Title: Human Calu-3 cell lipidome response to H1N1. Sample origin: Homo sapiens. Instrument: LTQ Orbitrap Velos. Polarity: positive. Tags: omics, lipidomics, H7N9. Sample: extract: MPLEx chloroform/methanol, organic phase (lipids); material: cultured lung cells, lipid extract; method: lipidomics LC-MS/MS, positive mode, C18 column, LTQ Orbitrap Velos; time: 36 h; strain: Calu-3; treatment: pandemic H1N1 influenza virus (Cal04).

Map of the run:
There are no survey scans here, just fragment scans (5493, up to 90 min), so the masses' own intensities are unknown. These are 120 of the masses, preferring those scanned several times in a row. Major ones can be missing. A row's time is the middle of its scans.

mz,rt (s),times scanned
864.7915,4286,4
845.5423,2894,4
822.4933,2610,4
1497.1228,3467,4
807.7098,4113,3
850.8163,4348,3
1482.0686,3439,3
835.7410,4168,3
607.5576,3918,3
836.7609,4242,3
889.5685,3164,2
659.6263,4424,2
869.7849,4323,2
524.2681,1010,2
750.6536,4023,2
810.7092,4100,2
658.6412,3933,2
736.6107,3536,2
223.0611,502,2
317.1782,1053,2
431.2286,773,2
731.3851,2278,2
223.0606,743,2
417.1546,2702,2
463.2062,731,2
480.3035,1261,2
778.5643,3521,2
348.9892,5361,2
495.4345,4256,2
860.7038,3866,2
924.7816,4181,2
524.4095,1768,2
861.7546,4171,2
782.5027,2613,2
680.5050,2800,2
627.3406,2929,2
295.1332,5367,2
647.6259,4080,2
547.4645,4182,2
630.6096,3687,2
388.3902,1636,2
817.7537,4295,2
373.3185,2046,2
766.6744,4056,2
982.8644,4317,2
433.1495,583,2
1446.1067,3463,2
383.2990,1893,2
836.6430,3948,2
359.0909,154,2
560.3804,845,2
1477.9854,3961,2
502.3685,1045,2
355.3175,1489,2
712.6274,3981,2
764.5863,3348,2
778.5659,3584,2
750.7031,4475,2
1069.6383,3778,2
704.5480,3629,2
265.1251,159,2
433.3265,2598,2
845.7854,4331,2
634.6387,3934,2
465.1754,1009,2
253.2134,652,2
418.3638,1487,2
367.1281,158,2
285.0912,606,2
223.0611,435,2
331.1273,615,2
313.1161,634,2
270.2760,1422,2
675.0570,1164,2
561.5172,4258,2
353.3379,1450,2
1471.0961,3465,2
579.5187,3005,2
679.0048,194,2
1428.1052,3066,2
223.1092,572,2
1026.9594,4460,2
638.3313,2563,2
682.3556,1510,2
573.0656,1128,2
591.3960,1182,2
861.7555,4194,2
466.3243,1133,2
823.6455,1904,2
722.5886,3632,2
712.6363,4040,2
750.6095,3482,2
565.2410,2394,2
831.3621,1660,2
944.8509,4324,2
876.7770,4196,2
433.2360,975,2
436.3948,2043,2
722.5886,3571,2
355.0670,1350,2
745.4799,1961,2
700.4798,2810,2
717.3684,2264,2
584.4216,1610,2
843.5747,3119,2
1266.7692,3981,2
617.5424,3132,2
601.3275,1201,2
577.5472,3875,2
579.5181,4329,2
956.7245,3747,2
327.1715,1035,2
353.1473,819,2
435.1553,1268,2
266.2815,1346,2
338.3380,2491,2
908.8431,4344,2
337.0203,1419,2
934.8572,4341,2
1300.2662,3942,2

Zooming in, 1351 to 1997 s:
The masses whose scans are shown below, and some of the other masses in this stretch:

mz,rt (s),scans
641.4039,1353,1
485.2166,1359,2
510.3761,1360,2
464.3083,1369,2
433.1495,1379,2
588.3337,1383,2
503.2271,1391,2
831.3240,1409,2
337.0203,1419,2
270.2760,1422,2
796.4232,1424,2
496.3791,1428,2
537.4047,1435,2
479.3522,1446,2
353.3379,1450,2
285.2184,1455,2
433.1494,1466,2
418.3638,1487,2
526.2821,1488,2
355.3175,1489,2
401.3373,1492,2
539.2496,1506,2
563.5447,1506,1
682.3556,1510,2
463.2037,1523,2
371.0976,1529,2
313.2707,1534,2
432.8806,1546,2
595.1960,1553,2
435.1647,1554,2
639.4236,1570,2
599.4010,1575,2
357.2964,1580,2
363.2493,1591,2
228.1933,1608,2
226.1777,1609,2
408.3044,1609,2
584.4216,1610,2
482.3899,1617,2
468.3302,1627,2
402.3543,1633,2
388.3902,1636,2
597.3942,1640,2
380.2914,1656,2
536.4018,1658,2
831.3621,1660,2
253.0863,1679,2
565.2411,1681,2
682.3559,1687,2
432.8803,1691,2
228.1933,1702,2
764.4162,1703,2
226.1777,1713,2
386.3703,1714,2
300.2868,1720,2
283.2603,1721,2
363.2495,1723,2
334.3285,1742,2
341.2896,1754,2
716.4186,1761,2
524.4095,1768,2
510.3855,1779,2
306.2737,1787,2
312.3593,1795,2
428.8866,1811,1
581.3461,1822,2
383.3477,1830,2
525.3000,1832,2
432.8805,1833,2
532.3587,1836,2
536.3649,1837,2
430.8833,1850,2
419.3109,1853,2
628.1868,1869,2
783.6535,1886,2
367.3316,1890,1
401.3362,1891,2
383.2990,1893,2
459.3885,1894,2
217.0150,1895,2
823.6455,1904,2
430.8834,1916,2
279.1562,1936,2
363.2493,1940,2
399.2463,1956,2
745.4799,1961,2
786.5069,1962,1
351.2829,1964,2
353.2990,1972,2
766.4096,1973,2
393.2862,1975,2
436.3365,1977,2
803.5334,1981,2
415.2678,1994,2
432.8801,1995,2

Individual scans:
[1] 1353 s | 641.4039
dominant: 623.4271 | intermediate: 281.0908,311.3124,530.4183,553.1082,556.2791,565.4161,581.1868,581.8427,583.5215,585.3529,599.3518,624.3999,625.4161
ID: Ion formula probably C36H58NaO8+. A better scan would help confirm this. Much of the strong signal is not assigned to this ion.

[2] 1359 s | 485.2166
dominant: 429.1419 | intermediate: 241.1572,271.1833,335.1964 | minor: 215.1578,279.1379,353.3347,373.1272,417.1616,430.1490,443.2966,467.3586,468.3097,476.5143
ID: Ion formula probably C25H34NaO8+. A better scan would help confirm this. Much of the strong signal is not assigned to this ion.

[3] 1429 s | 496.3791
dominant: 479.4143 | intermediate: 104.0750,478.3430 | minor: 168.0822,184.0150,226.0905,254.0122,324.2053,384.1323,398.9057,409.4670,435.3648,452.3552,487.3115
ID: Ion formula probably C25H55NO6P+. A better scan would help confirm this. Much of the strong signal is not assigned to this ion.

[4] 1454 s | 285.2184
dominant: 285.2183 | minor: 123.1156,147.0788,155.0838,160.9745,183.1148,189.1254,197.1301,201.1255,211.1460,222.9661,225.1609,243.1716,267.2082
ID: Precursor loses H2O to 267.2082, C3H6 to 243.1716. No formula scored well. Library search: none.

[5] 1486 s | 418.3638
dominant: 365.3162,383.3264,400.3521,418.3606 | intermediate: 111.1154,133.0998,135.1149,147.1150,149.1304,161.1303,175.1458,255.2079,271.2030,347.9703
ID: Precursor loses H2O to 400.3521, H2O + NH3 to 383.3264. Tentative formulas, best first: C22H48N3O4+ 0.37. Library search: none.

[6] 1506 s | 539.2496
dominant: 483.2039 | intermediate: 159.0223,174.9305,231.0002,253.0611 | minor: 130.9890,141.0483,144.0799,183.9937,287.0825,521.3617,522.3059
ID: Composition C29H35F3N2NaO3+; not identified further. A better scan would help confirm this.

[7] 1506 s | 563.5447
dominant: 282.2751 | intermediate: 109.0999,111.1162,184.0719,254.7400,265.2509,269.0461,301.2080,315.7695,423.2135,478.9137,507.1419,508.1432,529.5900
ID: Possibly a dimer of the ion at 282.2751. By mass alone: 111.1162 C8H15+. No formula scored well. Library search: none.

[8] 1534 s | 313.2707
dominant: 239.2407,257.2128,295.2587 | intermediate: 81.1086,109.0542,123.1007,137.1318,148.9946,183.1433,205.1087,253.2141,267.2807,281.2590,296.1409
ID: No formula scored well. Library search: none.

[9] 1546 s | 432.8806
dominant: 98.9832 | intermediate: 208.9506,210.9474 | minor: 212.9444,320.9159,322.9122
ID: Likely inorganic or metal-containing ion.

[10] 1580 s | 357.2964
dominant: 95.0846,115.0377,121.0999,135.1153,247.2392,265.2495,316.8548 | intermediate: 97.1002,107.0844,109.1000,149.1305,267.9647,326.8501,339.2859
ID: Precursor loses H2O to 339.2859. By mass alone: 95.0846 C7H11+. No formula scored well. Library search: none.

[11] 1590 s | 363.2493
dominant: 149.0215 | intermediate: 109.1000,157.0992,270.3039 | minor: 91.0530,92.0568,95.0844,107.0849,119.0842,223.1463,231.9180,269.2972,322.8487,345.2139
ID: Ion formula probably C20H36NaO4+. A better scan would help confirm this.
Structure candidates for C20H36O4 [M+Na]+, most likely first: Bis(2-ethylhexyl), CCCCC(CC)COC(=O)C=CC(=O)OCC(CC)CCCC: 0.28 | bis(6-methylheptyl) (Z)-but-2-enedioate, CC(C)CCCCCOC(=O)C=CC(=O)OCCCCCC(C)C: 0.09 | 2-Butenedioic acid (2Z)-, dioctyl ester, CCCCCCCCOC(=O)C=CC(=O)OCCCCCCCC: 0.05 | none of these: 0.58
Annotated peaks: 107.0849: C8H11+ | 149.0215: C6H6NaO3+

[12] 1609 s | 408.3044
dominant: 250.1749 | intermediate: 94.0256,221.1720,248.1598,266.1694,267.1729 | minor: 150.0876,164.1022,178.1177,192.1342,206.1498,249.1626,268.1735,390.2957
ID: Tentative formulas, best first: C23H42N3OS+ 0.24. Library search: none.

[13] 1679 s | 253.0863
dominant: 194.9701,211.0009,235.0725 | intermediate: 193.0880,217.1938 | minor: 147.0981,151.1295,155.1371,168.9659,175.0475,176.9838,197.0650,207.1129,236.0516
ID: Ion formula probably C16H13O3+. Much of the strong signal is not assigned to this ion.

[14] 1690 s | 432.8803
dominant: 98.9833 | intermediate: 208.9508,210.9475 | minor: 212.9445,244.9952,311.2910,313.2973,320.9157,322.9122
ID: Likely inorganic or metal-containing ion.

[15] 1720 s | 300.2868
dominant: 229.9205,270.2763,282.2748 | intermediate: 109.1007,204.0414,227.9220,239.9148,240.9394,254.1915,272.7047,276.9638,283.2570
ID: Precursor loses CH2O to 270.2763. No formula scored well. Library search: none.

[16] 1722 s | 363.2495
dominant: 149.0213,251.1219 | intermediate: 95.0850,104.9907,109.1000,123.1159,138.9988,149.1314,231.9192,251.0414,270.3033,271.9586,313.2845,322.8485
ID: Composition C20H36NaO4+; not identified further. A better scan would help confirm this.

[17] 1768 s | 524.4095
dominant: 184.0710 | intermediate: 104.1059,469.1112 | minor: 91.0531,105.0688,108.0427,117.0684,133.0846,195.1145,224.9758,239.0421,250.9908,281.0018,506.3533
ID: Ion formula probably C27H59NO6P+. Much of the strong signal is not assigned to this ion.

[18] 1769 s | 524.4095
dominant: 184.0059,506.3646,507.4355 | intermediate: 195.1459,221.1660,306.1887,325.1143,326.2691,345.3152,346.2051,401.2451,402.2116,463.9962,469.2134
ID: Ion formula probably C27H59NO6P+. A better scan would help confirm this. Much of the strong signal is not assigned to this ion.

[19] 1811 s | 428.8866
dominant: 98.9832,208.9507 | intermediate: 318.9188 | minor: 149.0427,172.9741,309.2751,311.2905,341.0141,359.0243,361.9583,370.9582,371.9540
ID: Likely inorganic or metal-containing ion.

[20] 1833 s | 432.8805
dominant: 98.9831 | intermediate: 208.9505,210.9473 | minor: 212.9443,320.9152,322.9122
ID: Likely inorganic or metal-containing ion.

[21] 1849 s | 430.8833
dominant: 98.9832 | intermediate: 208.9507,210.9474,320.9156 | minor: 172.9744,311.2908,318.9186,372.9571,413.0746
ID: Likely inorganic or metal-containing ion.

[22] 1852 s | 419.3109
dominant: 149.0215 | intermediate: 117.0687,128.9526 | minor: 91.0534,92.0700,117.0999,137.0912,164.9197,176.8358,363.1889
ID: By mass alone: 92.0700 C3H10NO2+, 91.0534 C7H7+. No formula scored well. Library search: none.

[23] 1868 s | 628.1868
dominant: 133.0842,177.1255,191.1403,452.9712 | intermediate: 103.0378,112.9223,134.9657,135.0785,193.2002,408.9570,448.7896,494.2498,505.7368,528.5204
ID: Ion formula probably C27H34NO16+. A better scan would help confirm this. Much of the strong signal is not assigned to this ion.

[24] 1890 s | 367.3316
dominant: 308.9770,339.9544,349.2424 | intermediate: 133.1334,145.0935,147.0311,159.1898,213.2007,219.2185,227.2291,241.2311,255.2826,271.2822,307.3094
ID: Precursor loses C2H4O2 to 307.3094. By mass alone: 133.1334 C6H17N2O+. No formula scored well. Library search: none.

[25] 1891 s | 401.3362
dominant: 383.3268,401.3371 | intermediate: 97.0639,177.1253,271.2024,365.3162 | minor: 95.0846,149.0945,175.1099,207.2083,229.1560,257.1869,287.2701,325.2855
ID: Ion formula probably C22H45N2O4+. A better scan would help confirm this.
Annotated peaks: 95.0846: C7H11+ | 97.0639: C6H9O+ | 229.1560: C11H21N2O3+ | 257.1869: C13H25N2O3+ | 271.2024: C14H27N2O3+ | 287.2701: C16H35N2O2+ | 325.2855: C19H37N2O2+ | 365.3162: C22H41N2O2+ | 383.3268: C22H43N2O3+ | 401.3371: C22H45N2O4+ (precursor)

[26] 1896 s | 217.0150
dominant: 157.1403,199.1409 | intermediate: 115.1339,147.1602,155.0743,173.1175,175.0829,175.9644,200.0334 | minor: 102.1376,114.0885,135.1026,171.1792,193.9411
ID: No formula scored well. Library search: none.

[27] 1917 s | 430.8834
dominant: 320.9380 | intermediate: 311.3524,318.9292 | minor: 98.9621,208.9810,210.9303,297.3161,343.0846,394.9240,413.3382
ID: Likely inorganic or metal-containing ion.

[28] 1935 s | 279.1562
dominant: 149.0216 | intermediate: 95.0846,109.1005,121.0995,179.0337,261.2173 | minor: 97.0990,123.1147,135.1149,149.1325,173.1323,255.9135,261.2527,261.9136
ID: By mass alone: 149.1325 C11H17+, 109.1005 C8H13+, 95.0846 C7H11+. No formula scored well. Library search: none.

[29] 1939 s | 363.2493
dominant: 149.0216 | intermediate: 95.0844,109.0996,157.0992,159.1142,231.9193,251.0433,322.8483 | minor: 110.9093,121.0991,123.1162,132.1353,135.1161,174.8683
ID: By mass alone: 135.1161 C10H15+, 123.1162 C9H15+. No formula scored well. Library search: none.

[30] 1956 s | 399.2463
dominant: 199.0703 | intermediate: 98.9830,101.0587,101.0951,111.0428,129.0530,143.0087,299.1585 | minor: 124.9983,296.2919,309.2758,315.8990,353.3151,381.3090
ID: No formula scored well. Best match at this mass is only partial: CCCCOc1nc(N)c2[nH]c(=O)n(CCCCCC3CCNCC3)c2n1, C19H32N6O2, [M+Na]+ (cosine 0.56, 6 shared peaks).

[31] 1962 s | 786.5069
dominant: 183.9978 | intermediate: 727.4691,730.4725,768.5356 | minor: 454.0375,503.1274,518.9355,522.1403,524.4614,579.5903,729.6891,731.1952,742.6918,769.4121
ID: Ion formula probably C45H73NO8P+. This ion alone may not settle the call. Much of the strong signal is not assigned to this ion.

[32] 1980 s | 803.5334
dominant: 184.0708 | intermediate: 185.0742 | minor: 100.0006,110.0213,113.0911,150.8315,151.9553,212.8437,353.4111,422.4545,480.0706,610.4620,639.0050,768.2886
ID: Ion formula probably C45H76N2O8P+.

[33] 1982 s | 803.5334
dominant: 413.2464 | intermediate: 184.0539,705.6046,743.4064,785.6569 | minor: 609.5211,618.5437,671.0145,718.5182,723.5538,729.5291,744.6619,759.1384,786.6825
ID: A weak lead: PE 40:9, C45H72NO8P, [M+NH4]+. A better scan would help confirm this.
Annotated peaks: 618.5437: C39H72NO4+ | 718.5182: C42H73NO6P+

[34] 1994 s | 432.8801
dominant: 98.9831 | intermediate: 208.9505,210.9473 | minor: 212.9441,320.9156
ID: Likely inorganic or metal-containing ion.

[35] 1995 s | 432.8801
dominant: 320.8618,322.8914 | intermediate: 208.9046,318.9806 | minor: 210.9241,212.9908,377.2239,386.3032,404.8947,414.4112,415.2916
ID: Likely inorganic or metal-containing ion. A better scan would help confirm this.

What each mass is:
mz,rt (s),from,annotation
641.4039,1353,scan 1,tentatively C36H58NaO8+ (the spectrum may be mixed)
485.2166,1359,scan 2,tentatively C25H34NaO8+ (the spectrum may be mixed)
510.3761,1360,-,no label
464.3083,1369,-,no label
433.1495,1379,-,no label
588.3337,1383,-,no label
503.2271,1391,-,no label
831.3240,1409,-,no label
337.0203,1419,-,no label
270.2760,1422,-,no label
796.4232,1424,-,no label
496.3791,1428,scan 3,tentatively C25H55NO6P+ (the spectrum may be mixed)
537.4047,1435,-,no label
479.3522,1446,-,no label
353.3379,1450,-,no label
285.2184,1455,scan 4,no label
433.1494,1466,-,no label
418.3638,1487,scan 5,no label
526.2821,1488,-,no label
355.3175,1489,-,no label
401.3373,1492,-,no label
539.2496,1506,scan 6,probably C29H35F3N2NaO3+
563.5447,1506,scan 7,no label
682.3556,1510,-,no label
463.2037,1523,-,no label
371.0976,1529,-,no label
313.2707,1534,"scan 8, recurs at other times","no label (perhaps background, or a peak's tail)"
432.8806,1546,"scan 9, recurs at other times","probably an inorganic or metal-containing ion (perhaps background, or a peak's tail)"
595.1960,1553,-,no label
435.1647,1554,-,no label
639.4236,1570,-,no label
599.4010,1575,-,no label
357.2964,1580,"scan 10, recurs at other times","no label (perhaps background, or a peak's tail)"
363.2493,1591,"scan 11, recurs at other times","tentatively C20H36NaO4+ (perhaps background, or a peak's tail)"
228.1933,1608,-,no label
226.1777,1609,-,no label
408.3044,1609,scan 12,no label
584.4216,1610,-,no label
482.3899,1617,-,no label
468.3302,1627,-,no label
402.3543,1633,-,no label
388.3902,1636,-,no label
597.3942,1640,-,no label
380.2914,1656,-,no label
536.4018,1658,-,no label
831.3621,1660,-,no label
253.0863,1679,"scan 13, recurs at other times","tentatively C16H13O3+ (the spectrum may be mixed) (perhaps background, or a peak's tail)"
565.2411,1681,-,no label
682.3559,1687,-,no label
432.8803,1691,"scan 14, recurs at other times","probably an inorganic or metal-containing ion (perhaps background, or a peak's tail)"
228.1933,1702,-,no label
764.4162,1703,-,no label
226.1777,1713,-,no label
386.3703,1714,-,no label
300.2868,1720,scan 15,no label
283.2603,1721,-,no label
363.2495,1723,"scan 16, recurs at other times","probably C20H36NaO4+ (perhaps background, or a peak's tail)"
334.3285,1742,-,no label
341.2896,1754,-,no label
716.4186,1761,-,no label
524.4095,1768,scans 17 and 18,tentatively C27H59NO6P+ (the spectrum may be mixed)
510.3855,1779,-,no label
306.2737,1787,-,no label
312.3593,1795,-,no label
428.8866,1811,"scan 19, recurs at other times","probably an inorganic or metal-containing ion (perhaps background, or a peak's tail)"
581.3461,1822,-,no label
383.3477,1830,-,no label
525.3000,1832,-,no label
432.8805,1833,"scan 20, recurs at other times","probably an inorganic or metal-containing ion (perhaps background, or a peak's tail)"
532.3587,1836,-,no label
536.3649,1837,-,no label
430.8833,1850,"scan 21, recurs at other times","probably an inorganic or metal-containing ion (perhaps background, or a peak's tail)"
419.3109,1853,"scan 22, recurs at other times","no label (perhaps background, or a peak's tail)"
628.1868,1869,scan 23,tentatively C27H34NO16+ (the spectrum may be mixed)
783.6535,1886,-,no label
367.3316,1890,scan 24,no label
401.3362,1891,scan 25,tentatively C22H45N2O4+
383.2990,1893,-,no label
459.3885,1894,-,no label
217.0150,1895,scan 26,no label
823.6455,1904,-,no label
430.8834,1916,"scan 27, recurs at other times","probably an inorganic or metal-containing ion (perhaps background, or a peak's tail)"
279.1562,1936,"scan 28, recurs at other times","no label (perhaps background, or a peak's tail)"
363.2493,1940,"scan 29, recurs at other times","no label (perhaps background, or a peak's tail)"
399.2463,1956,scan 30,no label
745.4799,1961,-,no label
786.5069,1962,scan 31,tentatively C45H73NO8P+ (the spectrum may be mixed)
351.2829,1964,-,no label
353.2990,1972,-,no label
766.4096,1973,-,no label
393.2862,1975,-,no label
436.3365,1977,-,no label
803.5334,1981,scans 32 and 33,"tentatively PE 40:9, C45H72NO8P [M+NH4]+"
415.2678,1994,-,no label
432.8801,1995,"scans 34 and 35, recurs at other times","probably an inorganic or metal-containing ion (perhaps background, or a peak's tail)"